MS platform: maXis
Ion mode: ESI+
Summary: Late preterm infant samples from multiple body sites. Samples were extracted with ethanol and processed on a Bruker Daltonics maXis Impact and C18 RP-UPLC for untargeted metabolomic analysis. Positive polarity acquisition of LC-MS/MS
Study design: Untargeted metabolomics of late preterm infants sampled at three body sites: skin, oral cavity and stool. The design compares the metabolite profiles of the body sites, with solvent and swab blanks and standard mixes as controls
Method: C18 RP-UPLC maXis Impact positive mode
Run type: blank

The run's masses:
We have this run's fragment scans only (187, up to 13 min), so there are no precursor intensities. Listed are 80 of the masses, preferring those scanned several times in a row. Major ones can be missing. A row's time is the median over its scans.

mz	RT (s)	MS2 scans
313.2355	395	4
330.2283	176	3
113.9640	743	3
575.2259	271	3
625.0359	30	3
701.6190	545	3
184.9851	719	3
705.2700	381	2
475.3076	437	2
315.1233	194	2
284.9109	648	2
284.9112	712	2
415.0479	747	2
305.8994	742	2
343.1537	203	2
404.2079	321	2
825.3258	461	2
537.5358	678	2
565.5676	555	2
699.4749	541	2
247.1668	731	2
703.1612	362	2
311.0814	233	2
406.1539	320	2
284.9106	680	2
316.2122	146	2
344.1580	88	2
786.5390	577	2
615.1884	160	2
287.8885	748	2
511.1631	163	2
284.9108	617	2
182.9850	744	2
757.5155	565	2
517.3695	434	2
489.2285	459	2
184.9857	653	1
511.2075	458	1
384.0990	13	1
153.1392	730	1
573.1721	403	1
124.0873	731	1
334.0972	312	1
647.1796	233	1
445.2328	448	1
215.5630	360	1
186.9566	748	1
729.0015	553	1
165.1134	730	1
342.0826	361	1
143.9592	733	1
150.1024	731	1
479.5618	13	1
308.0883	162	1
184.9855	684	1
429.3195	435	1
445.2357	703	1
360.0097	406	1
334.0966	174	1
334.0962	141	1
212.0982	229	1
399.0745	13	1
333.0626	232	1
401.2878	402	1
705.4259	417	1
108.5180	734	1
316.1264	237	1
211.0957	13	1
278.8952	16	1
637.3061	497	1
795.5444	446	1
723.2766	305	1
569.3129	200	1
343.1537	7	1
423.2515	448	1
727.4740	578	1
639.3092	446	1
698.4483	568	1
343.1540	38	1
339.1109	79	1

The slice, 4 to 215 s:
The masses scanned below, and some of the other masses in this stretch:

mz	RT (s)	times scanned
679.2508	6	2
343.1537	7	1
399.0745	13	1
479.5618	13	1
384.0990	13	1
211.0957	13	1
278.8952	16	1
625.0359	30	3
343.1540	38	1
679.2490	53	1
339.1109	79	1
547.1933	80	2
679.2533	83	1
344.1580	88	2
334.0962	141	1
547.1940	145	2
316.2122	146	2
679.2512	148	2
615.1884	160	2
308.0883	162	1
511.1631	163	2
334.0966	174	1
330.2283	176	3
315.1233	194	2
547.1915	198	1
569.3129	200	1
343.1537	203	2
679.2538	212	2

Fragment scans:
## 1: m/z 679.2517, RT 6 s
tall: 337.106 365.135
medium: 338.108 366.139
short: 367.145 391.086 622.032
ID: Tentative formulas, best first: C40H39O10+ 0.13. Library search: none.

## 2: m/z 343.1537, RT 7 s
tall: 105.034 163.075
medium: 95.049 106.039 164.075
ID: Tentatively Di(propylene glycol) dibenzoate, CC(COCC(C)OC(=O)c1ccccc1)OC(=O)c1ccccc1 (C20H22O5, [M+H]+). Confidence 0.61.
Peak assignments: 95.049 = C6H7O+; 105.034 = C7H5O+; 163.075 = C10H11O2+
Possible structures for C20H22O5 [M+H]+ (probability): Di(propylene glycol) dibenzoate, CC(COCC(C)OC(=O)c1ccccc1)OC(=O)c1ccccc1 (0.61); 2-(2-benzoyloxypropoxy)propyl benzoate, CC(COC(=O)c1ccccc1)OCC(C)OC(=O)c1ccccc1 (0.11); 3-(3-benzoyloxypropoxy)propyl benzoate, O=C(OCCCOCCCOC(=O)c1ccccc1)c1ccccc1 (0.10); 2-(1-benzoyloxypropan-2-yloxy)propyl benzoate, CC(COC(=O)c1ccccc1)OC(C)COC(=O)c1ccccc1 (0.09); none of these (0.09)

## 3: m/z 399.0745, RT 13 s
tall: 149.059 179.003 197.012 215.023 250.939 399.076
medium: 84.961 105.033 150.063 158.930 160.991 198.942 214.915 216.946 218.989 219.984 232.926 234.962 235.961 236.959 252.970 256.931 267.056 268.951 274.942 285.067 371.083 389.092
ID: Likely calcium adduct ion: CaC13H24O9Cl+. Confidence 0.63.

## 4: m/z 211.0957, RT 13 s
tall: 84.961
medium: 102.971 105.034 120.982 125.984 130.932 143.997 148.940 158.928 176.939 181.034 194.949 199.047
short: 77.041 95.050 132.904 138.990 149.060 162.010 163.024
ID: Tentative composition C11H15O4+. A better scan would help confirm this. Much of the strong signal is not assigned to this ion.

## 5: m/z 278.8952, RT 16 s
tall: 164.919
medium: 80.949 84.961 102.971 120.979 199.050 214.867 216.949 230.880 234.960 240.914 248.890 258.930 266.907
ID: Likely inorganic or metal-containing ion. Confidence 0.80.

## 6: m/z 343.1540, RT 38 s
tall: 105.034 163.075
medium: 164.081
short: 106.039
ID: Tentatively Di(propylene glycol) dibenzoate, CC(COCC(C)OC(=O)c1ccccc1)OC(=O)c1ccccc1 (C20H22O5, [M+H]+). Confidence 0.61. Class: Benzene and substituted derivatives.
Peak assignments: 105.034 = C7H5O+; 163.075 = C10H11O2+
Possible structures for C20H22O5 [M+H]+ (probability): Di(propylene glycol) dibenzoate, CC(COCC(C)OC(=O)c1ccccc1)OC(=O)c1ccccc1 (0.61); 2-(2-benzoyloxypropoxy)propyl benzoate, CC(COC(=O)c1ccccc1)OCC(C)OC(=O)c1ccccc1 (0.11); 3-(3-benzoyloxypropoxy)propyl benzoate, O=C(OCCCOCCCOC(=O)c1ccccc1)c1ccccc1 (0.10); 2-(1-benzoyloxypropan-2-yloxy)propyl benzoate, CC(COC(=O)c1ccccc1)OC(C)COC(=O)c1ccccc1 (0.09); none of these (0.09)

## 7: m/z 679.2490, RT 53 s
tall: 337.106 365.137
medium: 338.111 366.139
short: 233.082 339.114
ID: Tentative formulas, best first: C29H43O18+ 0.21. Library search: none.

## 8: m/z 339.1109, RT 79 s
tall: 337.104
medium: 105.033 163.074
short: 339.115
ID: Tentatively Diethylene glycol dibenzoate, O=C(OCCOCCOC(=O)c1ccccc1)c1ccccc1 (C18H18O5, [M+Na]+). What was isolated is the M+2 isotope of that ion. Confidence 0.65.

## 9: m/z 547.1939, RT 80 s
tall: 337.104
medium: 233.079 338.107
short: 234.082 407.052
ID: Tentative formulas, best first: C26H31N2O11+ 0.09. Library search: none.

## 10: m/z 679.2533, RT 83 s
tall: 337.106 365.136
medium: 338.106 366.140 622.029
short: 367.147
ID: Tentative formulas, best first: C40H39O10+ 0.13. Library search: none.

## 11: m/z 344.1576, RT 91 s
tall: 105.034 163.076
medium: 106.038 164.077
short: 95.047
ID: Tentatively Di(propylene glycol) dibenzoate, CC(COCC(C)OC(=O)c1ccccc1)OC(=O)c1ccccc1 (C20H22O5, [M+H]+). Confidence 0.55. Class: Benzene and substituted derivatives. What was isolated is the M+1 isotope of that ion.

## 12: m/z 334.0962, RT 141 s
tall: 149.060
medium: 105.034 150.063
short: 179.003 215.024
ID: No formula scored well. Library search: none.

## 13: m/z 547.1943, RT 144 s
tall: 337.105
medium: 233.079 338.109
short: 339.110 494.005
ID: Tentative formulas, best first: C29H32NaO9+ 0.14. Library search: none.

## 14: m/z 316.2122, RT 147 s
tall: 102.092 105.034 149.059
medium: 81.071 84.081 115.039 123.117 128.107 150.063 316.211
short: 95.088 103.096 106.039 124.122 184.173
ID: Likely formula C16H29NO5 ([M+H]+, ion C16H30NO5+). Confidence 0.89. Class: Fatty Acyls.
Peak assignments: 81.071 = C6H9+; 84.081 = C5H10N+; 102.092 = C5H12NO+; 105.034 = C7H5O+; 115.039 = C5H7O3+; 123.117 = C9H15+; 128.107 = C7H14NO+; 149.059 = C9H9O2+; 316.211 = precursor
Possible structures for C16H29NO5 [M+H]+ (probability): COC(=O)CCC(=O)OCCN1C(C)(C)CC(O)CC1(C)C (0.21); COC(=O)CCC(=O)OC1CC(C)(C)N(CCO)C(C)(C)C1 (in silico) (0.06); none of these (0.73)

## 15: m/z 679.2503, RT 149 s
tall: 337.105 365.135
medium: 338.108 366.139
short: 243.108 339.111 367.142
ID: Tentative formulas, best first: C29H43O18+ 0.09. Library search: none.

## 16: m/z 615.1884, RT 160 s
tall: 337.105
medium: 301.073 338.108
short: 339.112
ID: Tentative formulas, best first: C34H31O11+ 0.14; C27H35O16+ 0.11. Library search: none.

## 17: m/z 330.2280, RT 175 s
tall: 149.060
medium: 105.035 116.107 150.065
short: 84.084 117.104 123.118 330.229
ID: Tentative composition C17H32NO5+. This spectrum alone may not be enough to confirm it. Confidence 0.67.
Peak assignments: 105.035 = C7H5O+; 123.118 = C9H15+; 149.060 = C9H9O2+; 330.229 = precursor

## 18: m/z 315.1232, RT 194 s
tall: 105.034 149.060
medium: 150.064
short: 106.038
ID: Tentatively Diethylene glycol dibenzoate, O=C(OCCOCCOC(=O)c1ccccc1)c1ccccc1 (C18H18O5, [M+H]+). Confidence 0.56.
Peak assignments: 105.034 = C7H5O+; 149.060 = C9H9O2+
Possible structures for C18H18O5 [M+H]+ (probability): Diethylene glycol dibenzoate, O=C(OCCOCCOC(=O)c1ccccc1)c1ccccc1 (0.56); none of these (0.44)

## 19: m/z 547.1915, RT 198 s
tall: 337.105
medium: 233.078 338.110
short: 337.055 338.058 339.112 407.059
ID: Tentative formulas, best first: C26H31N2O11+ 0.08. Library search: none.

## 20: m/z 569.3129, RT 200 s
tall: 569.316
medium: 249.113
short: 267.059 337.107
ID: [M+Na]+ of C24H50O13, probably dodecaethylene glycol, OCCOCCOCCOCCOCCOCCOCCOCCOCCOCCOCCOCCO. This ion alone may not settle the call. Confidence 0.73.

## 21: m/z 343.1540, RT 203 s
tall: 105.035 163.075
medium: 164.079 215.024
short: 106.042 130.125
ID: Tentatively Di(propylene glycol) dibenzoate, CC(COCC(C)OC(=O)c1ccccc1)OC(=O)c1ccccc1 (C20H22O5, [M+H]+). Confidence 0.60. Class: Benzene and substituted derivatives.
Peak assignments: 105.035 = C7H5O+; 163.075 = C10H11O2+
Possible structures for C20H22O5 [M+H]+ (probability): Di(propylene glycol) dibenzoate, CC(COCC(C)OC(=O)c1ccccc1)OC(=O)c1ccccc1 (0.60); 2-(2-benzoyloxypropoxy)propyl benzoate, CC(COC(=O)c1ccccc1)OCC(C)OC(=O)c1ccccc1 (0.11); 3-(3-benzoyloxypropoxy)propyl benzoate, O=C(OCCCOCCCOC(=O)c1ccccc1)c1ccccc1 (0.10); 2-(1-benzoyloxypropan-2-yloxy)propyl benzoate, CC(COC(=O)c1ccccc1)OC(C)COC(=O)c1ccccc1 (0.09); none of these (0.10)

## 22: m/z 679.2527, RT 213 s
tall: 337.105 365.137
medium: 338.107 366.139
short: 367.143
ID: Tentative composition C38H40NaO10+. This ion alone may not settle the call. Confidence 0.88.

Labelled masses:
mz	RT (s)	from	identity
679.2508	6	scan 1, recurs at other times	not assigned (perhaps background, or a peak's tail)
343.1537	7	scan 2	tentatively Di(propylene glycol) dibenzoate, C20H22O5 [M+H]+, usually a lab contaminant
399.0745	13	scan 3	probably a calcium adduct ion
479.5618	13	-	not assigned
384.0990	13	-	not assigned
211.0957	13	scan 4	tentatively C11H15O4+ (the spectrum may be mixed)
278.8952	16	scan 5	probably an inorganic or metal-containing ion
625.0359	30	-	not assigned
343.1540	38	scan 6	tentatively Di(propylene glycol) dibenzoate, C20H22O5 [M+H]+, usually a lab contaminant
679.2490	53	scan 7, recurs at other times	not assigned (perhaps background, or a peak's tail)
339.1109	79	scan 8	perhaps an isotope peak of C18H18NaO5+
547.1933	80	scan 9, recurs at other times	not assigned (perhaps background, or a peak's tail)
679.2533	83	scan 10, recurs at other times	not assigned (perhaps background, or a peak's tail)
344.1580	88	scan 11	perhaps an isotope peak of C20H23O5+
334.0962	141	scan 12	not assigned
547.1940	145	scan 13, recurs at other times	not assigned (perhaps background, or a peak's tail)
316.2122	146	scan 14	probably C16H29NO5 [M+H]+
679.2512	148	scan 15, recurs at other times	not assigned (perhaps background, or a peak's tail)
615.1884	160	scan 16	not assigned
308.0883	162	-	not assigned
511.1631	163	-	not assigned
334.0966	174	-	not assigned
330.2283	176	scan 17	tentatively C17H32NO5+
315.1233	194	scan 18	tentatively Diethylene glycol dibenzoate, C18H18O5 [M+H]+, usually a lab contaminant
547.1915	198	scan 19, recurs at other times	not assigned (perhaps background, or a peak's tail)
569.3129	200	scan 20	likely dodecaethylene glycol, C24H50O13 [M+Na]+, usually a lab contaminant
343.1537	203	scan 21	tentatively Di(propylene glycol) dibenzoate, C20H22O5 [M+H]+, usually a lab contaminant
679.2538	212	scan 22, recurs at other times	tentatively C38H40NaO10+ (perhaps background, or a peak's tail)